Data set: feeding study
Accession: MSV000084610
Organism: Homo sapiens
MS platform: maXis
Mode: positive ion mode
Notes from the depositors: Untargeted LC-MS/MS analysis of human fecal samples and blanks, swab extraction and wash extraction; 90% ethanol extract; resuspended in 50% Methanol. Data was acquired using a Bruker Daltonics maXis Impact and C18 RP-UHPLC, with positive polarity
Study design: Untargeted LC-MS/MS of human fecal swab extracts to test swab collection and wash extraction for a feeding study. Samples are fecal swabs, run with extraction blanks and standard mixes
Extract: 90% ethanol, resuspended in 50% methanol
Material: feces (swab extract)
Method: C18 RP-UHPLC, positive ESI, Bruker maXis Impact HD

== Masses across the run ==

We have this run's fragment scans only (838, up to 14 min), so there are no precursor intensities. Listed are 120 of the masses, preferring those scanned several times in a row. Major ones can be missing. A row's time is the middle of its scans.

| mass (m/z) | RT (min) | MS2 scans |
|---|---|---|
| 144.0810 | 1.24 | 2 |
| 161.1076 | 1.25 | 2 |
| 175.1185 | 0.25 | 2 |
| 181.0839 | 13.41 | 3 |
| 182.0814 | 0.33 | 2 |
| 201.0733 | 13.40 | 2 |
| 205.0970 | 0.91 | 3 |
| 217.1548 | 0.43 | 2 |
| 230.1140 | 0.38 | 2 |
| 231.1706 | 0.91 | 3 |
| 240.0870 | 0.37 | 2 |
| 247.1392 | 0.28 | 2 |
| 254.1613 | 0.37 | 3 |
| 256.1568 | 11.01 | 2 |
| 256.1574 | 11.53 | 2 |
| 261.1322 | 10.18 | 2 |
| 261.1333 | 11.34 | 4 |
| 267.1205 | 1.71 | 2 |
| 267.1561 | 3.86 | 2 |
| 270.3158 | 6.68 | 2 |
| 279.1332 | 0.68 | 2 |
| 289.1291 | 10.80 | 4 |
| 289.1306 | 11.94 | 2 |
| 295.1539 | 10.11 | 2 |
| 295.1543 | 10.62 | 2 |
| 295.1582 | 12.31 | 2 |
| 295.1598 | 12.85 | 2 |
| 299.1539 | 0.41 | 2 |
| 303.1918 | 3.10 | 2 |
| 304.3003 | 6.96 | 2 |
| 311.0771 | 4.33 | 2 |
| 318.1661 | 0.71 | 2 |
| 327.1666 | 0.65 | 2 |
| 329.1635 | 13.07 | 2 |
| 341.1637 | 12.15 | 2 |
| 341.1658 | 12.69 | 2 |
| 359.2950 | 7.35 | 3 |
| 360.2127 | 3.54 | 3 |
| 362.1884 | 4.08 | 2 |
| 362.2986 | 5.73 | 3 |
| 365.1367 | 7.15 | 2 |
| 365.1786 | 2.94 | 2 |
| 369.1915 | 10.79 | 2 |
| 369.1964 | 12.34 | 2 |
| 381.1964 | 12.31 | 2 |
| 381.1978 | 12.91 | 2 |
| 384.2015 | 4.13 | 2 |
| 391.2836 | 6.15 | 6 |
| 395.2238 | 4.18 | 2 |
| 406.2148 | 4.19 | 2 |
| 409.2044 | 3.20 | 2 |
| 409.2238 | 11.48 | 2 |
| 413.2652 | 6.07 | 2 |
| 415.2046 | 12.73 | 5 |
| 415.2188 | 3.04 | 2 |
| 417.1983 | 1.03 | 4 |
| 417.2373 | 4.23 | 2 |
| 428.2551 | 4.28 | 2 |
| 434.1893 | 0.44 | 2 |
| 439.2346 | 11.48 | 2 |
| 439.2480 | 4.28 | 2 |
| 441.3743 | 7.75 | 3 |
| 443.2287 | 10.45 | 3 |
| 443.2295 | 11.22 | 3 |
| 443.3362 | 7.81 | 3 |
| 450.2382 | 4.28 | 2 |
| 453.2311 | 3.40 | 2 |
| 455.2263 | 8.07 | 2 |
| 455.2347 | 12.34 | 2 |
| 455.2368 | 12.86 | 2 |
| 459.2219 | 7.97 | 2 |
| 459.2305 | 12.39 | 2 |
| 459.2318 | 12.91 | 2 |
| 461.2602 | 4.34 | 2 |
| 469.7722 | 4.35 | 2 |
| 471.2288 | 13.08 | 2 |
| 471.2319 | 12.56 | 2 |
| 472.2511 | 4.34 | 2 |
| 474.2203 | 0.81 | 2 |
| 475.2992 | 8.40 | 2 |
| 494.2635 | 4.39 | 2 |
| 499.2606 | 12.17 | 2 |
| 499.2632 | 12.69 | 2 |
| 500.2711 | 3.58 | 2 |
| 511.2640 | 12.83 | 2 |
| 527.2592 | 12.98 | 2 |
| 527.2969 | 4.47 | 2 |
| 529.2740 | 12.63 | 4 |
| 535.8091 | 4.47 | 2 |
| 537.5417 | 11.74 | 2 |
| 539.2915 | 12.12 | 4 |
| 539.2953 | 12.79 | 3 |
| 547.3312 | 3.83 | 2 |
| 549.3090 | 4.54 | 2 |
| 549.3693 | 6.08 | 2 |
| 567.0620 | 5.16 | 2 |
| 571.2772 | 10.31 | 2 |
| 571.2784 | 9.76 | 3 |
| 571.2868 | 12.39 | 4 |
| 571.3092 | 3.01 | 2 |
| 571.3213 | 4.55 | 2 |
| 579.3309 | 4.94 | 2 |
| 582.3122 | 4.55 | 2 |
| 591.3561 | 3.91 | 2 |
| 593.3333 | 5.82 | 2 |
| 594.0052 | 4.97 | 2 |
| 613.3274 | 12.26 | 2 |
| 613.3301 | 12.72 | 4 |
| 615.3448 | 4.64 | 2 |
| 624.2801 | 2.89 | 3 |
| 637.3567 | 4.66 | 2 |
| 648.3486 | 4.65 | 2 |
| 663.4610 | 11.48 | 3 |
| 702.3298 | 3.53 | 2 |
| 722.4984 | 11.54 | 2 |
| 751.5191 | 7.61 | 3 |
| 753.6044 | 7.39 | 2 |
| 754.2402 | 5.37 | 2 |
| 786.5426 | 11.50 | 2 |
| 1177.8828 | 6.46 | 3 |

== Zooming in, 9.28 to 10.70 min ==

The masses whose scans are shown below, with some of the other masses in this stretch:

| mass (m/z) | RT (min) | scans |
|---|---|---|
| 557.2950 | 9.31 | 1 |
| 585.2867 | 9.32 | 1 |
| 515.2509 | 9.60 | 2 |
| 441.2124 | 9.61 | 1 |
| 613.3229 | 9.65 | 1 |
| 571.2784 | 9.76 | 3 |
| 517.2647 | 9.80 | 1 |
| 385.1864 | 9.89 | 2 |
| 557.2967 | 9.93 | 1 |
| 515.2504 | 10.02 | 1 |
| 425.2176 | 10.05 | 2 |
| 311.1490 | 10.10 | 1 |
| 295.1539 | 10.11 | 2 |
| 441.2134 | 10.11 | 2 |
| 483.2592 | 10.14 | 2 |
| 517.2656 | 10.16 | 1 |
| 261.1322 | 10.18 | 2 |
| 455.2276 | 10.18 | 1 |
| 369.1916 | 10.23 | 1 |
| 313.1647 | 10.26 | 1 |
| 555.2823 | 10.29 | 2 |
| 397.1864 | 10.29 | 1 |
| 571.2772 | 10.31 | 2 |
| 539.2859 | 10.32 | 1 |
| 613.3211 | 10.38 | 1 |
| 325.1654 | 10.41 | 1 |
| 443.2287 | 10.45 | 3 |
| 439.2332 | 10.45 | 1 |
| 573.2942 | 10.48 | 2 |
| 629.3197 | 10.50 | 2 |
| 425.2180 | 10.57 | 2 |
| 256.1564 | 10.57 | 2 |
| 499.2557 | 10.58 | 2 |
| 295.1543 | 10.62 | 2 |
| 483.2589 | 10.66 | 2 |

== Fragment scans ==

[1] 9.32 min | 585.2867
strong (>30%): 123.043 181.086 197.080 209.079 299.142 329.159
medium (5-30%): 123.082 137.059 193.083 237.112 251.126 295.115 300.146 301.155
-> Low-mass fragments fit 123.082 C8H11O+.

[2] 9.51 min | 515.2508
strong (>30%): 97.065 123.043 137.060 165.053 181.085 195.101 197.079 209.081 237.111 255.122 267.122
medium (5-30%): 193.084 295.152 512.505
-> Candidate ion formulas, none certain: C25H39O11+ 0.19.

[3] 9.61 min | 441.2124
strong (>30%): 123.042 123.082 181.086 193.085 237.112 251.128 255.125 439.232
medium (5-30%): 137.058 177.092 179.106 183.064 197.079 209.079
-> Likely formula C20H34O9 ([M+Na]+, ion C20H34NaO9+). This scan alone may not settle the call.
Annotated peaks: 255.125 C13H19O5+; 251.128 C14H19O4+; 237.112 C13H17O4+; 209.079 C9H14NaO4+; 181.086 C10H13O3+; 179.106 C11H15O2+; 177.092 C11H13O2+; 137.058 C6H10NaO2+; 123.082 C8H11O+; 123.042 C5H8NaO2+

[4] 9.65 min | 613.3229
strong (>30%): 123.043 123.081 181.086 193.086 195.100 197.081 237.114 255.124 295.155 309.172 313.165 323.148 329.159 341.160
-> Candidate ion formulas, none certain: C31H49O12+ 0.31.

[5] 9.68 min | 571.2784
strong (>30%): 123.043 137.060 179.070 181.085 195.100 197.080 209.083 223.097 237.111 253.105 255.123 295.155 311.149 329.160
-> No confident match or formula.

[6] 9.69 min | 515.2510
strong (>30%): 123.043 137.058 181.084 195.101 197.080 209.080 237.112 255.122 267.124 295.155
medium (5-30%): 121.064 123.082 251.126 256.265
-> Best ion formula, uncertain: C21H35N6O9+. The call may need more than this one scan.
Annotated peaks: 295.155 C16H23O5+; 181.084 C6H9N6O+; 123.043 C7H7O2+; 121.064 C8H9O+

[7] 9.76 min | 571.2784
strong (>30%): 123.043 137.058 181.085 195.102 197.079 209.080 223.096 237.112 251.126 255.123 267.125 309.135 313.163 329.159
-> Unassigned.

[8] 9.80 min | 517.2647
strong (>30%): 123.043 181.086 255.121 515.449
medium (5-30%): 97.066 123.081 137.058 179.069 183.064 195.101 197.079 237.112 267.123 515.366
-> Low-mass fragments fit 97.066 C6H9O+.

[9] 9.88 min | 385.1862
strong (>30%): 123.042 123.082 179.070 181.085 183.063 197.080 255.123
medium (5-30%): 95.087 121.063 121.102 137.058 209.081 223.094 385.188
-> Low-mass fragments fit 121.102 C9H13+.

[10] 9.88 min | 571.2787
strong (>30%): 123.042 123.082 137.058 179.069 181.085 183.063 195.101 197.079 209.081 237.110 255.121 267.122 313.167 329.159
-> Low-mass fragments fit 123.082 C8H11O+.

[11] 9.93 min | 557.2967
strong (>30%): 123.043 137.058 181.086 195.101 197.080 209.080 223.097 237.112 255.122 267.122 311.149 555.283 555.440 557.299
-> Candidate ion formulas, none certain: C28H45O11+ 0.26.

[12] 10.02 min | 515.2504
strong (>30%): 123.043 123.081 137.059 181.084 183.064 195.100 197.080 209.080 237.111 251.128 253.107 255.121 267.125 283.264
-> Low-mass fragments fit 123.081 C8H11O+.

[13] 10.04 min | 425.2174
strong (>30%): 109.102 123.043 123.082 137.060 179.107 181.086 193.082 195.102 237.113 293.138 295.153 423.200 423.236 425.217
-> Likely formula C20H34O8 ([M+Na]+, ion C20H34NaO8+).
Annotated peaks: 425.217 C20H34NaO8+ (precursor); 293.138 C14H22NaO5+; 237.113 C13H17O4+; 195.102 C11H15O3+; 193.082 C9H14NaO3+; 181.086 C10H13O3+; 179.107 C11H15O2+; 137.060 C8H9O2+; 123.082 C8H11O+; 123.043 C5H8NaO2+; 109.102 C8H13+

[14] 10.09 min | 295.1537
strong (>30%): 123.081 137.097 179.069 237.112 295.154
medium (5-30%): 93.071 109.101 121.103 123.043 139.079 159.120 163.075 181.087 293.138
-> Best ion formula, uncertain: C14H24NaO5+. This scan alone may not settle the call.
Annotated peaks: 295.154 C14H24NaO5+ (precursor); 181.087 C10H13O3+; 179.069 C8H12NaO3+; 137.097 C9H13O+; 123.081 C8H11O+; 123.043 C7H7O2+; 109.101 C8H13+; 93.071 C7H9+

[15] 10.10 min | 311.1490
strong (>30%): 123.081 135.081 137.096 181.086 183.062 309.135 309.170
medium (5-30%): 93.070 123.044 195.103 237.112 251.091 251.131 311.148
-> Low-mass fragments fit 93.070 C7H9+.

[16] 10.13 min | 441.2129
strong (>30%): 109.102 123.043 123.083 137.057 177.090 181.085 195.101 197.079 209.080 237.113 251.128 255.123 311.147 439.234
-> Likely formula C20H34O9 ([M+Na]+, ion C20H34NaO9+). This scan alone may not settle the call.
Annotated peaks: 251.128 C14H19O4+; 237.113 C13H17O4+; 195.101 C11H15O3+; 137.057 C6H10NaO2+; 109.102 C8H13+

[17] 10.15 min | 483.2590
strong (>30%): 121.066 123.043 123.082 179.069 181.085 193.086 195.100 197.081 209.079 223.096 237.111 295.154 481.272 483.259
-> Low-mass fragments fit 123.082 C8H11O+.

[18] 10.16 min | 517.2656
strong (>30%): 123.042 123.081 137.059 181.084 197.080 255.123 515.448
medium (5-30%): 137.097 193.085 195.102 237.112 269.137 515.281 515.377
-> Low-mass fragments fit 137.097 C9H13O+.

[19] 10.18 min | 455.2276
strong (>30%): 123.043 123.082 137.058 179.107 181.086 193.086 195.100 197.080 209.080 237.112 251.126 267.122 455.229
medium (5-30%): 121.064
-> Likely formula C21H36O9 ([M+Na]+, ion C21H36NaO9+).
Annotated peaks: 455.229 C21H36NaO9+ (precursor); 209.080 C11H13O4+; 193.086 C11H13O3+; 181.086 C10H13O3+; 179.107 C11H15O2+; 123.082 C8H11O+; 123.043 C7H7O2+; 121.064 C8H9O+

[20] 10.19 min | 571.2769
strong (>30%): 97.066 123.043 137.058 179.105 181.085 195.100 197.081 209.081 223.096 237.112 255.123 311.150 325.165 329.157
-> Candidate ion formulas, none certain: C28H43O12+ 0.34. Low-mass fragments fit 97.066 C6H9O+.

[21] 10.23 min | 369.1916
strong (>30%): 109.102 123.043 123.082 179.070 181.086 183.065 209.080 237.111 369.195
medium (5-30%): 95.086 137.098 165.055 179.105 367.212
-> Best ion formula, uncertain: C17H30NaO7+. Another ion of the same compound would help confirm this.
Annotated peaks: 237.111 C11H18NaO4+; 209.080 C9H14NaO4+; 183.065 C9H11O4+; 181.086 C10H13O3+; 179.105 C9H16NaO2+; 179.070 C10H11O3+; 165.055 C9H9O3+; 123.043 C5H8NaO2+; 109.102 C8H13+; 95.086 C7H11+

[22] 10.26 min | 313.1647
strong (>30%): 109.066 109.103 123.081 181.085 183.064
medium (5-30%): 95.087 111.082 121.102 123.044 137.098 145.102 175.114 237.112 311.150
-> Best ion formula, uncertain: C14H26NaO6+. The call may need more than this one scan.
Annotated peaks: 181.085 C8H14NaO3+; 145.102 C11H13+; 123.081 C8H11O+; 123.044 C7H7O2+; 121.102 C9H13+; 111.082 C7H11O+; 109.066 C7H9O+

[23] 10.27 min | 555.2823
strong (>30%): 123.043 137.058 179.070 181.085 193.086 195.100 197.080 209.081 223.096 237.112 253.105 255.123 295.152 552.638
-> Unassigned.

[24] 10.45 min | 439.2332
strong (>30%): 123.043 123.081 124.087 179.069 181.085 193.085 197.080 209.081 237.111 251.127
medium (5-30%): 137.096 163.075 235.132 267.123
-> Candidate ion formulas, none certain: C23H35O8+ 0.57; C24H31N4O4+ 0.08. If right, neutral C23H34O8, [M+H]+. Assuming C23H35O8+: fragments: 267.123 C14H19O5+, 251.127 C14H19O4+, 237.111 C13H17O4+, 235.132 C14H19O3+, 209.081 C11H13O4+, 197.080 C10H13O4+, 193.085 C11H13O3+, 181.085 C10H13O3+, 179.069 C10H11O3+, 163.075 C10H11O2+, 137.096 C9H13O+, 123.081 C8H11O+, 123.043 C7H7O2+.

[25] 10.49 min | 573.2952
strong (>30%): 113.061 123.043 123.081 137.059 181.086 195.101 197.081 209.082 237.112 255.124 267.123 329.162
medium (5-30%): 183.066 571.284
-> Low-mass fragments fit 123.081 C8H11O+, 113.061 C6H9O2+.

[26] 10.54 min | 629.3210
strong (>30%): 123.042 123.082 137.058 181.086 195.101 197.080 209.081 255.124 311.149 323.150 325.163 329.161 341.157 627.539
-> Low-mass fragments fit 123.082 C8H11O+.

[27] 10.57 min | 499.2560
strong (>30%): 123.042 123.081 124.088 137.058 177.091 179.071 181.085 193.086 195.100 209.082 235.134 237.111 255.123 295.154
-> Best ion formula, uncertain: C23H40NaO10+.
Annotated peaks: 295.154 C16H23O5+; 255.123 C13H19O5+; 235.134 C14H19O3+; 209.082 C11H13O4+; 193.086 C11H13O3+; 179.071 C10H11O3+; 177.091 C11H13O2+; 137.058 C6H10NaO2+; 123.081 C8H11O+; 123.042 C5H8NaO2+

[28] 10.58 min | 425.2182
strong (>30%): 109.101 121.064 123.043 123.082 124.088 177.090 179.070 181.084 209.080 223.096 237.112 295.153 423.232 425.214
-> Best ion formula, uncertain: C20H34NaO8+. This scan alone may not settle the call.
Annotated peaks: 425.214 C20H34NaO8+ (precursor); 237.112 C13H17O4+; 179.070 C10H11O3+; 177.090 C11H13O2+; 123.082 C8H11O+; 121.064 C8H9O+; 109.101 C8H13+

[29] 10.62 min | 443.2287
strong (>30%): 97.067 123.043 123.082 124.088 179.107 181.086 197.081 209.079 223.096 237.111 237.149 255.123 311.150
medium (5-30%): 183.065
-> Best ion formula, uncertain: C20H36NaO9+. This scan alone may not settle the call.
Annotated peaks: 255.123 C13H19O5+; 237.149 C14H21O3+; 197.081 C10H13O4+; 183.065 C9H11O4+; 181.086 C10H13O3+; 179.107 C11H15O2+; 123.082 C8H11O+

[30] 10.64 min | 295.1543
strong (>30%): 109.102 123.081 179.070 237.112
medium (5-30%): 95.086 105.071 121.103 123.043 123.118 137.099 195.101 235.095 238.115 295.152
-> Best ion formula, uncertain: C14H24NaO5+. This scan alone may not settle the call.

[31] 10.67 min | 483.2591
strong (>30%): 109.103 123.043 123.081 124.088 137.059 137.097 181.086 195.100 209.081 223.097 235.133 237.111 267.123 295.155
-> Candidate ion formulas, none certain: C25H39O9+ 0.32. Low-mass fragments fit 137.097 C9H13O+, 109.103 C8H13+.

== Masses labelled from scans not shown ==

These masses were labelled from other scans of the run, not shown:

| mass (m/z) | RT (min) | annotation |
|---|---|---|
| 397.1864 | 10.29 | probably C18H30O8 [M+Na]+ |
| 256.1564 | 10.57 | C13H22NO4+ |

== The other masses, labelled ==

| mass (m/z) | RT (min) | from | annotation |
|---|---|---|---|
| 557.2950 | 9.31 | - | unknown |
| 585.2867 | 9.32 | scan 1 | unknown |
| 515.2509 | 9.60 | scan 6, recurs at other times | tentatively C21H35N6O9+ (perhaps background, or a peak's tail) |
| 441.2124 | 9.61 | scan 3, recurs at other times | probably C20H34O9 [M+Na]+ (perhaps background, or a peak's tail) |
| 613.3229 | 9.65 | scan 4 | unknown |
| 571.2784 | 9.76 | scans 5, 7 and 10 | unknown |
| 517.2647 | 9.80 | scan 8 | unknown |
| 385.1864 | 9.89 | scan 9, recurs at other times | unknown (perhaps background, or a peak's tail) |
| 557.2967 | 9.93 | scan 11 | unknown |
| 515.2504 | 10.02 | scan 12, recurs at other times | unknown (perhaps background, or a peak's tail) |
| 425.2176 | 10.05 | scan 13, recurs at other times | probably C20H34O8 [M+Na]+ (perhaps background, or a peak's tail) |
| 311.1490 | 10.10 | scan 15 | unknown |
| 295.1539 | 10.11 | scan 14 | tentatively C14H24NaO5+ |
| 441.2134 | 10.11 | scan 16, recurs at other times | probably C20H34O9 [M+Na]+ (perhaps background, or a peak's tail) |
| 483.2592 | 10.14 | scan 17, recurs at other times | unknown (perhaps background, or a peak's tail) |
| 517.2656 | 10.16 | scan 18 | unknown |
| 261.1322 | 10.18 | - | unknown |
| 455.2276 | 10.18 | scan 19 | probably C21H36O9 [M+Na]+ |
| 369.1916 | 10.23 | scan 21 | tentatively C17H30NaO7+ |
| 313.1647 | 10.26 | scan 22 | tentatively C14H26NaO6+ |
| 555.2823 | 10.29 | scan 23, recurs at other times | unknown (perhaps background, or a peak's tail) |
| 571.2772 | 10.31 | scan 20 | unknown |
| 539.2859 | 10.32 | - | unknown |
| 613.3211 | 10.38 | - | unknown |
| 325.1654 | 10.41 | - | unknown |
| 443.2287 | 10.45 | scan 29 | tentatively C20H36NaO9+ |
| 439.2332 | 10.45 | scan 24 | unknown |
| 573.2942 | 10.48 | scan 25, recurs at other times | unknown (perhaps background, or a peak's tail) |
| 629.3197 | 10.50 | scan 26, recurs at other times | unknown (perhaps background, or a peak's tail) |
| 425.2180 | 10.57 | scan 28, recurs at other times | tentatively C20H34NaO8+ (perhaps background, or a peak's tail) |
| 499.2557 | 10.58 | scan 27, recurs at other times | tentatively C23H40NaO10+ (perhaps background, or a peak's tail) |
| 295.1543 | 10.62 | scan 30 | tentatively C14H24NaO5+ |
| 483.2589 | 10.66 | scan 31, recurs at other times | unknown (perhaps background, or a peak's tail) |